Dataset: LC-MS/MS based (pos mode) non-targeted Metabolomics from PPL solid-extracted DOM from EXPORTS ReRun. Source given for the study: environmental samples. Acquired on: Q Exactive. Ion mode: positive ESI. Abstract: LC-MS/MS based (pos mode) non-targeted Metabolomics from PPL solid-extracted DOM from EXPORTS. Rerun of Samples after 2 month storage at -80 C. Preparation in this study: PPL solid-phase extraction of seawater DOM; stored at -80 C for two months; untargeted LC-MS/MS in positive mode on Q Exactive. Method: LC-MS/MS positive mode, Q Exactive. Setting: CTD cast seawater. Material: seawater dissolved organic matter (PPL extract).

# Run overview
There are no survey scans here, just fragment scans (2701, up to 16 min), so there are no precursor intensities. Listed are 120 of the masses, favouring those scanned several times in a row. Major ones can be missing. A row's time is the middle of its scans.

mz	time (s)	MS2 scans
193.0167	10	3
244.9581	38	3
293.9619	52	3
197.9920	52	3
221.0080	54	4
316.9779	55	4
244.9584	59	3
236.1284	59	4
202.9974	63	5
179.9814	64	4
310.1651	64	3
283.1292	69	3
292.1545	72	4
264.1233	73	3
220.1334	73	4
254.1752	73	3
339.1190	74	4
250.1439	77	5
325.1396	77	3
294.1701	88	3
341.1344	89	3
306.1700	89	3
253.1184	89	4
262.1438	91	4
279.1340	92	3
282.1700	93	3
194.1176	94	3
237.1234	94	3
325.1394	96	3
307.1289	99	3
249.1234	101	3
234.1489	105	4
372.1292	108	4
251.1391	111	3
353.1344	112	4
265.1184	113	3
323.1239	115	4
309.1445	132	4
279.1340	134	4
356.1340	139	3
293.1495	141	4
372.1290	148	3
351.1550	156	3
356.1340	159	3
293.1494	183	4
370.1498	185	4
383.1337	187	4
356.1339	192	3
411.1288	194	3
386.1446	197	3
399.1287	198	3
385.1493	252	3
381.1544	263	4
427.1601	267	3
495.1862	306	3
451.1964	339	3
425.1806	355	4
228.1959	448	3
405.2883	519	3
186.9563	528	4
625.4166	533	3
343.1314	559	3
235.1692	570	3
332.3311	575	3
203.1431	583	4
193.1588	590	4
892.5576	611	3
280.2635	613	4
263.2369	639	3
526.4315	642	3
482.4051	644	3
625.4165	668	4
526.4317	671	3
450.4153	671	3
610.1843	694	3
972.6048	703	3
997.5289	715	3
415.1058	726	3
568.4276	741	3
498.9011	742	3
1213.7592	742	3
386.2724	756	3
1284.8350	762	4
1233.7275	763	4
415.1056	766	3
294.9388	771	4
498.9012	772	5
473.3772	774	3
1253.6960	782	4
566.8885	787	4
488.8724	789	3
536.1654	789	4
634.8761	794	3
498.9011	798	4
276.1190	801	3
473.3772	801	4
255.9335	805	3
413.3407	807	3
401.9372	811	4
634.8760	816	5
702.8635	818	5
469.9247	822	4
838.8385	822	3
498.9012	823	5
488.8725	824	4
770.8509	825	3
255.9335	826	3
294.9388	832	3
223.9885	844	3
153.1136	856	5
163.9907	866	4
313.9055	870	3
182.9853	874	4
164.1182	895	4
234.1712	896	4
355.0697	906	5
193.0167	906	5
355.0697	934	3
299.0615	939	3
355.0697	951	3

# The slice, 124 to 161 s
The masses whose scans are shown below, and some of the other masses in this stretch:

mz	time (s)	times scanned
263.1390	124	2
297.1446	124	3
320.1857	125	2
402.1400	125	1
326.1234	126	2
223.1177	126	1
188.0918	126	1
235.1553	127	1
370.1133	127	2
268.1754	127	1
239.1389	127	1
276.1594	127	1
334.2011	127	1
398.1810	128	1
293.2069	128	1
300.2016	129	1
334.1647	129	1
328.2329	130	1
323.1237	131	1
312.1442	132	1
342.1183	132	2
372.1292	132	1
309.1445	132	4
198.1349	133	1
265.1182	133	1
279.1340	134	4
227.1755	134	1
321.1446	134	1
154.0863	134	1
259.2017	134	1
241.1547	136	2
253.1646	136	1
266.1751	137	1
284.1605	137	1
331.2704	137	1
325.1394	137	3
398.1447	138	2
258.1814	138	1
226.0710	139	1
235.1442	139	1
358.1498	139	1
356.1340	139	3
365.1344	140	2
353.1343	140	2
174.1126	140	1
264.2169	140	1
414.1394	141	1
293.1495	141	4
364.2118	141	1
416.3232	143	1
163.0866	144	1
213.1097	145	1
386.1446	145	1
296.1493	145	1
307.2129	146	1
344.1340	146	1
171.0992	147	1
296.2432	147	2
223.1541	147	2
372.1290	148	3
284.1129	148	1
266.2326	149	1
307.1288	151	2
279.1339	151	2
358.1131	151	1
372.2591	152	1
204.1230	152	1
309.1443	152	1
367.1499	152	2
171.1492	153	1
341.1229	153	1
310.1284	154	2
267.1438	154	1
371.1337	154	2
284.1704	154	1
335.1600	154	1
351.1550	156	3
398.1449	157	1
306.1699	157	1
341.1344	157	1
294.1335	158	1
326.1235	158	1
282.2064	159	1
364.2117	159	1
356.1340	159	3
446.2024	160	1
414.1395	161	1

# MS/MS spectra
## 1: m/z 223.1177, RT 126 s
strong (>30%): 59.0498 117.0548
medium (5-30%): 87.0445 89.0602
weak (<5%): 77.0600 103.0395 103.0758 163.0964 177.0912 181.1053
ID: Likely formula C9H18O6 ([M+H]+, ion C9H19O6+).
Assigned peaks: 117.0548 C5H9O3+ (loss of C4H10O3); 89.0602 C4H9O2+ (loss of C5H10O4); 87.0445 C4H7O2+ (loss of C5H12O4); 59.0498 C3H7O+ (loss of C6H12O5)
Ranked candidates for C9H18O6 [M+H]+: 0.22 methyl 2-[2-[2-(2-hydroxyethoxy)ethoxy]ethoxy]acetate, COC(=O)COCCOCCOCCO; 0.12 2-[2-(2-hydroxyethoxy)ethoxy]ethyl 2-methoxyacetate, COCC(=O)OCCOCCOCCO; 0.66 something else

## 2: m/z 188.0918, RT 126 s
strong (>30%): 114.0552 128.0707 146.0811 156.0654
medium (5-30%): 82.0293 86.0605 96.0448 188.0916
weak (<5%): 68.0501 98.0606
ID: Likely formula C8H13NO4 ([M+H]+, ion C8H14NO4+).
Assigned peaks: 188.0916 C8H14NO4+ (precursor); 156.0654 C7H10NO3+ (loss of CH4O); 146.0811 C6H12NO3+ (loss of C2H2O); 128.0707 C6H10NO2+ (loss of C2H4O2); 114.0552 C5H8NO2+ (loss of C3H6O2); 96.0448 C5H6NO+ (loss of C3H8O3); 86.0605 C4H8NO+ (loss of C4H6O3); 82.0293 C4H4NO+ (loss of C4H10O3); 68.0501 C4H6N+ (loss of C4H8O4)
Ranked candidates for C8H13NO4 [M+H]+: 0.09 methyl (2S,4R)-1-acetyl-4-hydroxypyrrolidine-2-carboxylate, COC(=O)C1CC(O)CN1C(C)=O; 0.06 methyl (Z)-2-acetamido-4-methoxybut-2-enoate, COCC=C(NC(C)=O)C(=O)OC; 0.85 something else

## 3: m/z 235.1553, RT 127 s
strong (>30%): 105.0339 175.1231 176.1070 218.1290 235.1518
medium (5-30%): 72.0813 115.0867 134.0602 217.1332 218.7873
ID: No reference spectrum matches. Formula: undetermined. Mass differences fit NH3 to 218.1290. Low-mass fragments fit 115.0867 C5H11N2O+, 72.0813 C4H10N+.

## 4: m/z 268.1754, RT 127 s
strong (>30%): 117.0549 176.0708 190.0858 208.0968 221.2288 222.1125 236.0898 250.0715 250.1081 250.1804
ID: Best ion formula, uncertain: C11H26NO6+. The call may need more than this one scan.

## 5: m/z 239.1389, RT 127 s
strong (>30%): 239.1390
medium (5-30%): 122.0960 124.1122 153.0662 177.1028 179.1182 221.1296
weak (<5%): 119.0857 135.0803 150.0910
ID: Likely formula C12H18N2O3 ([M+H]+, ion C12H19N2O3+).
Assigned peaks: 239.1390 C12H19N2O3+ (precursor); 221.1296 C12H17N2O2+ (loss of H2O); 179.1182 C10H15N2O+ (loss of C2H4O2); 177.1028 C10H13N2O+ (loss of C2H6O2); 153.0662 C7H9N2O2+ (loss of C5H10O); 150.0910 C9H12NO+ (loss of C3H7NO2); 135.0803 C9H11O+ (loss of C3H8N2O2); 124.1122 C8H14N+ (loss of C4H5NO3); 122.0960 C8H12N+ (loss of C4H7NO3); 119.0857 C9H11+ (loss of C3H8N2O3)

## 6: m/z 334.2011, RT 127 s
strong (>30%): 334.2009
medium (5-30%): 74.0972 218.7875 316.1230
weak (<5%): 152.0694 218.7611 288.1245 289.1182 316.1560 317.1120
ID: Best ion formula, uncertain: C19H28NO4+. A better scan would help confirm this.

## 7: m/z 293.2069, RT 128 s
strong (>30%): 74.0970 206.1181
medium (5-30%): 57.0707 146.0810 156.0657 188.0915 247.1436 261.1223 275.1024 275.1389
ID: Best ion formula, uncertain: C13H29N2O5+. Another ion of the same compound would help confirm this.
Assigned peaks: 156.0657 C7H10NO3+; 146.0810 C6H12NO3+ (loss of C7H17NO2); 74.0970 C4H12N+; 57.0707 C4H9+

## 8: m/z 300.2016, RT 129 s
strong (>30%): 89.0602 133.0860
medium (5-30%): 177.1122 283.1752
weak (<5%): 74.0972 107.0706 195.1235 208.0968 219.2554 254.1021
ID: [M+NH4]+ of C12H26O7: Hexaethylene glycol, OCCOCCOCCOCCOCCOCCO.
Assigned peaks: 283.1752 C12H27O7+ (loss of NH3); 133.0860 C6H13O3+ (*CCOCCOCCO); 89.0602 C4H9O2+ (*CCOCCO)
Ranked candidates for C12H26O7 [M+NH4]+: 0.94 Hexaethylene glycol, OCCOCCOCCOCCOCCOCCO; 0.06 something else

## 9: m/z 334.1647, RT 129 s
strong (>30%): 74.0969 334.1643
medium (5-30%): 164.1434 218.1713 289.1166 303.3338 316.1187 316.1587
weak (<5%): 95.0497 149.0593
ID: Best ion formula, uncertain: C18H24NO5+. A better scan would help confirm this.

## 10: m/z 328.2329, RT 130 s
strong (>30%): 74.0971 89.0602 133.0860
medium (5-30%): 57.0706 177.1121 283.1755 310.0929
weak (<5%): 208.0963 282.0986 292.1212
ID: Composition C14H34NO7+; not identified further.
Assigned peaks: 283.1755 C12H27O7+ (loss of C2H7N); 177.1121 C8H17O4+; 133.0860 C6H13O3+; 89.0602 C4H9O2+; 57.0706 C4H9+

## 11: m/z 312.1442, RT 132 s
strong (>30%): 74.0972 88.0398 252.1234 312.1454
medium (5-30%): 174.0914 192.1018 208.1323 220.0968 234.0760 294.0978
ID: [M+H]+ of C15H21NO6; best candidate, uncertain: Domoic acid, CC(=CC=CC(C)C(=O)O)C1CNC(C(=O)O)C1CC(=O)O.
Assigned peaks: 312.1454 C15H22NO6+ (precursor); 252.1234 C13H18NO4+ (loss of C2H4O2); 234.0760 C12H12NO4+; 220.0968 C12H14NO3+ (loss of C3H8O3); 192.1018 C11H14NO2+ (loss of C4H8O4); 174.0914 C11H12NO+ (loss of C4H10O5); 88.0398 C3H6NO2+; 74.0972 C4H12N+
Ranked candidates for C15H21NO6 [M+H]+: 0.65 Domoic acid, CC(=CC=CC(C)C(=O)O)C1CNC(C(=O)O)C1CC(=O)O; 0.05 O=C(O)CC(C(=O)O)N(C(=O)C1CCCCC1)C(=O)C1CC1 (in silico); 0.30 something else

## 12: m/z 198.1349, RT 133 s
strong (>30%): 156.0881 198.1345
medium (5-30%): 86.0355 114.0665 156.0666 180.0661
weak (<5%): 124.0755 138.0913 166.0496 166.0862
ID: Likely formula C8H15N5O ([M+H]+, ion C8H16N5O+).
Assigned peaks: 198.1345 C8H16N5O+ (precursor); 156.0881 C5H10N5O+ (loss of C3H6); 114.0665 C4H8N3O+ (loss of C4H8N2)
Ranked candidates for C8H15N5O [M+H]+: 0.38 Atrazine-2-hydroxy, CCNc1nc(O)nc(NC(C)C)n1; 0.62 something else

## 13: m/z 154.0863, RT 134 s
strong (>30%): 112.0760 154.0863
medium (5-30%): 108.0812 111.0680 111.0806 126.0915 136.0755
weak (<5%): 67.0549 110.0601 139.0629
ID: Composition C8H12NO2+; not identified further.
Assigned peaks: 154.0863 C8H12NO2+ (precursor); 136.0755 C8H10NO+ (loss of H2O); 126.0915 C7H12NO+ (loss of CO); 112.0760 C6H10NO+ (loss of C2H2O); 111.0806 C7H11O+ (loss of HNCO); 110.0601 C6H8NO+ (loss of C2H4O); 108.0812 C7H10N+ (loss of CH2O2)

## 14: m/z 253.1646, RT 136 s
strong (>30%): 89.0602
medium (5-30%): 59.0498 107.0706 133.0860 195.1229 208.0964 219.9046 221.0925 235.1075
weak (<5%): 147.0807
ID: Likely formula C11H24O6 ([M+H]+, ion C11H25O6+).
Assigned peaks: 195.1229 C8H19O5+ (loss of C3H6O); 133.0860 C6H13O3+ (loss of C5H12O3); 107.0706 C4H11O3+ (loss of C7H14O3); 89.0602 C4H9O2+ (loss of C7H16O4); 59.0498 C3H7O+ (loss of C8H18O5)

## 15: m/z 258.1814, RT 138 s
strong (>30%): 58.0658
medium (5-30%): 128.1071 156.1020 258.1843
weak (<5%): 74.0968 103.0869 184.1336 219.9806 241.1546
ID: Composition C12H24N3O3+; not identified further.
Assigned peaks: 258.1843 C12H24N3O3+ (precursor); 241.1546 C12H21N2O3+ (loss of NH3); 156.1020 C8H14NO2+ (loss of C4H10N2O); 128.1071 C7H14NO+ (loss of C5H10N2O2); 58.0658 C3H8N+

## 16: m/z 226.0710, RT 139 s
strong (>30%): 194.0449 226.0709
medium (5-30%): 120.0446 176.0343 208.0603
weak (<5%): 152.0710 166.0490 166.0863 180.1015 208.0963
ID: Likely formula C10H11NO5 ([M+H]+, ion C10H12NO5+).
Assigned peaks: 226.0709 C10H12NO5+ (precursor); 208.0603 C10H10NO4+ (loss of H2O); 194.0449 C9H8NO4+ (loss of CH4O); 176.0343 C9H6NO3+; 152.0710 C8H10NO2+ (loss of C2H2O3); 120.0446 C7H6NO+ (loss of C3H6O4)

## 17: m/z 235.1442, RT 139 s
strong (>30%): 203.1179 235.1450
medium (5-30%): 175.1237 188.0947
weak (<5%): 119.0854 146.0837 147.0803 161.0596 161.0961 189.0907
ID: Likely formula C13H18N2O2 ([M+H]+, ion C13H19N2O2+).
Assigned peaks: 235.1450 C13H19N2O2+ (precursor); 203.1179 C12H15N2O+ (loss of CH4O); 189.0907 C12H13O2+ (loss of CH6N2); 175.1237 C11H15N2+ (loss of C2H4O2); 161.0961 C11H13O+ (loss of C2H6N2O); 147.0803 C10H11O+ (loss of C3H8N2O)

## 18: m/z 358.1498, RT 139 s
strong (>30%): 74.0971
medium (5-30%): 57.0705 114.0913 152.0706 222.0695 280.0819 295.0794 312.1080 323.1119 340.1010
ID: Composition C16H24NO8+; not identified further. Another ion of the same compound would help confirm this.
Assigned peaks: 312.1080 C14H18NO7+ (loss of C2H6O); 280.0819 C13H14NO6+; 152.0706 C8H10NO2+; 114.0913 C6H12NO+; 74.0971 C4H12N+; 57.0705 C4H9+

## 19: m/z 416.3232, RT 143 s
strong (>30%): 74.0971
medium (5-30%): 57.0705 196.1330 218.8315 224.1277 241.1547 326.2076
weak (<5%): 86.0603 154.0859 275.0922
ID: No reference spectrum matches. Formula: undetermined. Low-mass fragments fit 74.0971 C4H12N+, 57.0705 C4H9+.

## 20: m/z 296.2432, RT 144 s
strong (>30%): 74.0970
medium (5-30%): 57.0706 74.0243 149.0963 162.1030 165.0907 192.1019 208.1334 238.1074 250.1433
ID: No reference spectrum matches. Formula: undetermined. Low-mass fragments fit 74.0970 C4H12N+, 74.0243 C2H4NO2+.

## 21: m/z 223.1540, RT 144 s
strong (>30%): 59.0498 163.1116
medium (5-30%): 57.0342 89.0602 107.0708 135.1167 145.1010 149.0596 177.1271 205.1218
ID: Likely formula C10H22O5 ([M+H]+, ion C10H23O5+).
Assigned peaks: 107.0708 C4H11O3+ (loss of C6H12O2); 89.0602 C4H9O2+ (loss of C6H14O3); 59.0498 C3H7O+ (loss of C7H16O4); 57.0342 C3H5O+

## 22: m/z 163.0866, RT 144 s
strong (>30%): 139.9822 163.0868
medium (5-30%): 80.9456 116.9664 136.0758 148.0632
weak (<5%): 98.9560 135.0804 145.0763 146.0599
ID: Best ion formula, uncertain: C9H11N2O+.

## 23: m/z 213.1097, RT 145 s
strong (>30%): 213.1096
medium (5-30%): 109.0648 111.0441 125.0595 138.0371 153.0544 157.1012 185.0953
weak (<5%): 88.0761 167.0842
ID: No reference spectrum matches. Formula: undetermined. Low-mass fragments fit 88.0761 C4H10NO+.

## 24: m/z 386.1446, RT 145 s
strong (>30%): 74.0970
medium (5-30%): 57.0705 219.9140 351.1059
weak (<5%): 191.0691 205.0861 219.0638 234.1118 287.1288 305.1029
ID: Best ion formula, uncertain: C17H24NO9+. A better scan would help confirm this.
Assigned peaks: 57.0705 C4H9+

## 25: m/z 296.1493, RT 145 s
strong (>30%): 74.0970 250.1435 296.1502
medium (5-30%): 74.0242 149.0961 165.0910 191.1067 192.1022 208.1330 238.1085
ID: Likely formula C15H21NO5 ([M+H]+, ion C15H22NO5+).
Assigned peaks: 296.1502 C15H22NO5+ (precursor); 238.1085 C12H16NO4+ (loss of C3H6O); 208.1330 C12H18NO2+ (loss of C3H4O3); 192.1022 C11H14NO2+ (loss of C4H8O3); 191.1067 C12H15O2+ (loss of C3H7NO3); 165.0910 C10H13O2+ (loss of C5H9NO3); 149.0961 C10H13O+ (loss of C5H9NO4); 74.0970 C4H12N+; 74.0242 C2H4NO2+

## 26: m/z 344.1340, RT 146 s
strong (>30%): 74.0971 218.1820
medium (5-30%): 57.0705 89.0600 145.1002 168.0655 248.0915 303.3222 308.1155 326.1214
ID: Best ion formula, uncertain: C15H22NO8+.
Assigned peaks: 248.0915 C13H14NO4+; 168.0655 C8H10NO3+ (loss of C7H12O5); 89.0600 C4H9O2+; 74.0971 C4H12N+; 57.0705 C4H9+

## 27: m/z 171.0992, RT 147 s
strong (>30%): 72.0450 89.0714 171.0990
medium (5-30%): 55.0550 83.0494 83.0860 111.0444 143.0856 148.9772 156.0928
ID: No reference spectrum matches. Formula: undetermined. Low-mass fragments fit 111.0444 C6H7O2+.

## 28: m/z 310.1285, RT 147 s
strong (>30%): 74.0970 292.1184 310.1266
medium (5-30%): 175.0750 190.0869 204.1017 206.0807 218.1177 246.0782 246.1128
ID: Likely formula C15H19NO6 ([M+H]+, ion C15H20NO6+).
Assigned peaks: 310.1266 C15H20NO6+ (precursor); 292.1184 C15H18NO5+ (loss of H2O); 246.1128 C14H16NO3+ (loss of CH2O2 + H2O); 218.1177 C13H16NO2+ (loss of C2H4O4); 204.1017 C12H14NO2+ (loss of C3H6O4); 190.0869 C11H12NO2+ (loss of C4H8O4); 175.0750 C11H11O2+ (loss of C4H9NO4); 74.0970 C4H12N+

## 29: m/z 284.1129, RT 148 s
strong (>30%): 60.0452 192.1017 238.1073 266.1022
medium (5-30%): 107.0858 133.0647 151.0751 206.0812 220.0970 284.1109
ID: Likely formula C13H17NO6 ([M+H]+, ion C13H18NO6+).
Assigned peaks: 284.1109 C13H18NO6+ (precursor); 266.1022 C13H16NO5+ (loss of H2O); 238.1073 C12H16NO4+ (loss of CH2O2); 220.0970 C12H14NO3+ (loss of CH2O2 + H2O); 206.0812 C11H12NO3+ (loss of C2H6O3); 192.1017 C11H14NO2+ (loss of C2H4O4); 151.0751 C9H11O2+ (loss of C4H7NO4); 133.0647 C9H9O+ (loss of C4H9NO5); 107.0858 C8H11+ (loss of C5H7NO6); 60.0452 C2H6NO+

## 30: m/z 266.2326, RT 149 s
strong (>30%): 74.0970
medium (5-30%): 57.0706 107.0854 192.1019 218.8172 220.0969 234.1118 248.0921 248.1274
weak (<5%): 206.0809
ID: Best ion formula, uncertain: C13H32NO4+. The call may need more than this one scan.
Assigned peaks: 107.0854 C8H11+; 57.0706 C4H9+

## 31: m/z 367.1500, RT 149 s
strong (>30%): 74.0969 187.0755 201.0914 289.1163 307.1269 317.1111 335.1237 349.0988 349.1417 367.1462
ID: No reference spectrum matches. Formula: undetermined. Mass differences fit CH4O to 335.1237. Low-mass fragments fit 74.0969 C4H12N+.

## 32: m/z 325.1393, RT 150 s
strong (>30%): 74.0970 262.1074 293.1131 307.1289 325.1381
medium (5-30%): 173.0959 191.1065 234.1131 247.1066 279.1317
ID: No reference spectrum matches. Formula: undetermined. Mass differences fit H2O to 307.1289, CH4O to 293.1131. Low-mass fragments fit 74.0970 C4H12N+.

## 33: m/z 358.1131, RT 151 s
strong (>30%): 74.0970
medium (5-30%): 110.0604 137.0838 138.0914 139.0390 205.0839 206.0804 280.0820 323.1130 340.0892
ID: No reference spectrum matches. Formula: undetermined. Low-mass fragments fit 139.0390 C7H7O3+, 138.0914 C8H12NO+, 110.0604 C6H8NO+, 74.0970 C4H12N+.

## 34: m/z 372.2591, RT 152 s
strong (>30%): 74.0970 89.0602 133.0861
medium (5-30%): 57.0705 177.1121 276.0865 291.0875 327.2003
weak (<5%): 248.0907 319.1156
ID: Best ion formula, uncertain: C16H38NO8+.
Assigned peaks: 177.1121 C8H17O4+; 133.0861 C6H13O3+; 89.0602 C4H9O2+; 57.0705 C4H9+

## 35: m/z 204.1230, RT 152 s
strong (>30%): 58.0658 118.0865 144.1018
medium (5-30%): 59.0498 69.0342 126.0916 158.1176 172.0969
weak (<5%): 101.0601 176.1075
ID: Composition C9H18NO4+; not identified further.
Assigned peaks: 172.0969 C8H14NO3+ (loss of CH4O); 158.1176 C8H16NO2+ (loss of CH2O2); 144.1018 C7H14NO2+ (loss of C2H4O2); 126.0916 C7H12NO+ (loss of C2H6O3); 118.0865 C5H12NO2+ (loss of C4H6O2); 101.0601 C5H9O2+ (loss of C4H9NO2); 69.0342 C4H5O+ (loss of C5H13NO3); 59.0498 C3H7O+ (loss of C6H11NO3); 58.0658 C3H8N+ (loss of C6H10O4)

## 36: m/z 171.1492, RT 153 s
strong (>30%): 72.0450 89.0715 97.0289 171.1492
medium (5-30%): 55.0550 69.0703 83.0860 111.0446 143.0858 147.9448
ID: Likely formula C9H18N2O ([M+H]+, ion C9H19N2O+). A better scan would help confirm this.
Assigned peaks: 171.1492 C9H19N2O+ (precursor); 89.0715 C3H9N2O+ (loss of C6H10); 83.0860 C6H11+ (loss of C3H8N2O); 72.0450 C3H6NO+ (loss of C6H13N); 69.0703 C5H9+ (loss of C4H10N2O); 55.0550 C4H7+ (loss of C5H12N2O)
Ranked candidates for C9H18N2O [M+H]+: 0.39 3-Cyclohexyl-1,1-dimethylurea, CN(C)C(=O)NC1CCCCC1; 0.61 something else

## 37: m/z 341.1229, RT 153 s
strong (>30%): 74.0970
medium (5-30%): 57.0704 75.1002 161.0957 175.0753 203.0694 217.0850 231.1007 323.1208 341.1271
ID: Best ion formula, uncertain: C16H21O8+. A better scan would help confirm this. Some main peaks are unassigned, so the spectrum may be mixed.

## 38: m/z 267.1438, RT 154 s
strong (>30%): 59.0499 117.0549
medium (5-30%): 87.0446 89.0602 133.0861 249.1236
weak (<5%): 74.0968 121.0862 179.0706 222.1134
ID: Likely formula C11H22O7 ([M+H]+, ion C11H23O7+).
Assigned peaks: 133.0861 C6H13O3+ (loss of C5H10O4); 117.0549 C5H9O3+ (loss of C6H14O4); 89.0602 C4H9O2+ (loss of C7H14O5); 87.0446 C4H7O2+ (loss of C7H16O5); 59.0499 C3H7O+
Ranked candidates for C11H22O7 [M+H]+: 0.22 COC(=O)COCCOCCOCCOCCO; 0.78 something else

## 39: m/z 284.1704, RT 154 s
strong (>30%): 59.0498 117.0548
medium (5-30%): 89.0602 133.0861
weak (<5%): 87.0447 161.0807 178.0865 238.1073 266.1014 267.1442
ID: Appears at about the same time as scan 38, and the two masses fit one molecule, C11H22O7, as [M+H]+ there and [M+NH4]+ here. So this ion is probably C11H26NO7+.
Assigned peaks: 267.1442 C11H23O7+ (loss of NH3); 133.0861 C6H13O3+ (loss of C5H13NO4); 117.0548 C5H9O3+; 89.0602 C4H9O2+ (loss of C7H17NO5); 87.0447 C4H7O2+; 59.0498 C3H7O+
Ranked candidates for C11H22O7 [M+NH4]+: 0.19 COC(=O)COCCOCCOCCOCCO; 0.81 something else

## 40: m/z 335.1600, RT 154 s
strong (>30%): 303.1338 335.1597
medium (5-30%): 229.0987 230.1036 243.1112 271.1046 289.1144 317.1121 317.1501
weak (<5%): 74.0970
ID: Composition C17H23N2O5+; not identified further.

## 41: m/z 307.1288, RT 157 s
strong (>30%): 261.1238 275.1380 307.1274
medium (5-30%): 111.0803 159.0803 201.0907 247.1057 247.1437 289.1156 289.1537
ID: Best ion formula, uncertain: C15H19N2O5+. A better scan would help confirm this.
Assigned peaks: 307.1274 C15H19N2O5+ (precursor); 261.1238 C14H17N2O3+ (loss of CH2O2); 201.0907 C13H13O2+ (loss of C2H6N2O3); 159.0803 C11H11O+ (loss of C4H8N2O4); 111.0803 C7H11O+ (loss of C8H8N2O4)

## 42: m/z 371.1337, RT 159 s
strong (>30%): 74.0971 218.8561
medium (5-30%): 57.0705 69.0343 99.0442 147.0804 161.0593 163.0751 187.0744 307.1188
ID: Best ion formula, uncertain: C17H23O9+.

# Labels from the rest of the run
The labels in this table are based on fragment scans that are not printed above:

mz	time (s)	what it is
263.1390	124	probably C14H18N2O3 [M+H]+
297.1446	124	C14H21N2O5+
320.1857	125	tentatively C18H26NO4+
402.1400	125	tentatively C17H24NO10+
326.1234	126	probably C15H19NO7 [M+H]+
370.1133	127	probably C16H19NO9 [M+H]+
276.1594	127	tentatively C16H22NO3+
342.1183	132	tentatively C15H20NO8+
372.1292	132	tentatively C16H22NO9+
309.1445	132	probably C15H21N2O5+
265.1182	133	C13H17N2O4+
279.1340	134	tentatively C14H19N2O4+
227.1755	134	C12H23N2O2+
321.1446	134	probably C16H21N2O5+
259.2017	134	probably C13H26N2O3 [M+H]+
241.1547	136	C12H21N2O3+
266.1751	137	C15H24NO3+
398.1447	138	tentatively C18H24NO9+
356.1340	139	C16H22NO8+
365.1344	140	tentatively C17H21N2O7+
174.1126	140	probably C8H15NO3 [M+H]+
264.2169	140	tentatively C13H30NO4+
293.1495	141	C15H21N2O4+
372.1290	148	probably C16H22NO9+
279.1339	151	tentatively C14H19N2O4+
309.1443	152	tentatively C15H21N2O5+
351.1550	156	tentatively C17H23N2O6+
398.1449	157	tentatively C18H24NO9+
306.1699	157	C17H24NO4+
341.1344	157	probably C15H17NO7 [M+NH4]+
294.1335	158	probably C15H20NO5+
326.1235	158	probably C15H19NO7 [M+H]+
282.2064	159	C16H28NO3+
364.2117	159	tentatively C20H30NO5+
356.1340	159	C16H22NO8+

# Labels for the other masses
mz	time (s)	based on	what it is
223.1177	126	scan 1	probably C9H18O6 [M+H]+
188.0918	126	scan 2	probably C8H13NO4 [M+H]+
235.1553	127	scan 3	unlabelled
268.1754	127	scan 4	tentatively C11H26NO6+
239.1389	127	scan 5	probably C12H18N2O3 [M+H]+
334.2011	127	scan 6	tentatively C19H28NO4+
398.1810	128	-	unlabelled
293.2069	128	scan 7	tentatively C13H29N2O5+
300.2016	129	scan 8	Hexaethylene glycol, C12H26O7 [M+NH4]+, usually a lab contaminant
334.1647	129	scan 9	tentatively C18H24NO5+
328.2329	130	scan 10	C14H34NO7+
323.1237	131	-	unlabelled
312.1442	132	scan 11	tentatively Domoic acid, C15H21NO6 [M+H]+
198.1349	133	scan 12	probably C8H15N5O [M+H]+
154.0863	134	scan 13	C8H12NO2+
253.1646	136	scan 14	probably C11H24O6 [M+H]+
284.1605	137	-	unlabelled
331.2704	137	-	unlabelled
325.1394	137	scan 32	unlabelled
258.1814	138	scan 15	C12H24N3O3+
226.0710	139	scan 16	probably C10H11NO5 [M+H]+
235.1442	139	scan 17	probably C13H18N2O2 [M+H]+
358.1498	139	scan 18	probably C16H24NO8+
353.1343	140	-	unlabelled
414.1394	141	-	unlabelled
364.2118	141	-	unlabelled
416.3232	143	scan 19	unlabelled
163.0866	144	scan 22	tentatively C9H11N2O+
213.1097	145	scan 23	unlabelled
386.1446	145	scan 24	tentatively C17H24NO9+
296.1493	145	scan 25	probably C15H21NO5 [M+H]+
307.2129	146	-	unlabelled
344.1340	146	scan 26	tentatively C15H22NO8+
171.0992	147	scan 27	unlabelled
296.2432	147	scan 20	unlabelled
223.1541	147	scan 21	probably C10H22O5 [M+H]+
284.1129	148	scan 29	probably C13H17NO6 [M+H]+
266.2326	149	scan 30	tentatively C13H32NO4+
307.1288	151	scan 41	tentatively C15H19N2O5+
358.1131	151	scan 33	unlabelled
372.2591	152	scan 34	tentatively C16H38NO8+
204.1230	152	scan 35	C9H18NO4+
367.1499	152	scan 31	unlabelled
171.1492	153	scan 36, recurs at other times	probably C9H18N2O [M+H]+ (perhaps background, or a peak's tail)
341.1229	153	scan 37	tentatively C16H21O8+ (the spectrum may be mixed)
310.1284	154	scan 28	probably C15H19NO6 [M+H]+
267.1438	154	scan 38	probably C11H22O7 [M+H]+
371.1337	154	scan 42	tentatively C17H23O9+
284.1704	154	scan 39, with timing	probably [M+NH4]+ of the molecule that gives 267.1438 (C11H22O7)
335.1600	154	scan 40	probably C17H23N2O5+
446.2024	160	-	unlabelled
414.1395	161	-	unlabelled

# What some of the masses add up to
- At 154 s, 2 masses probably come from one molecule, C11H22O7: 267.1438 [M+H]+ and 284.1704 [M+NH4]+.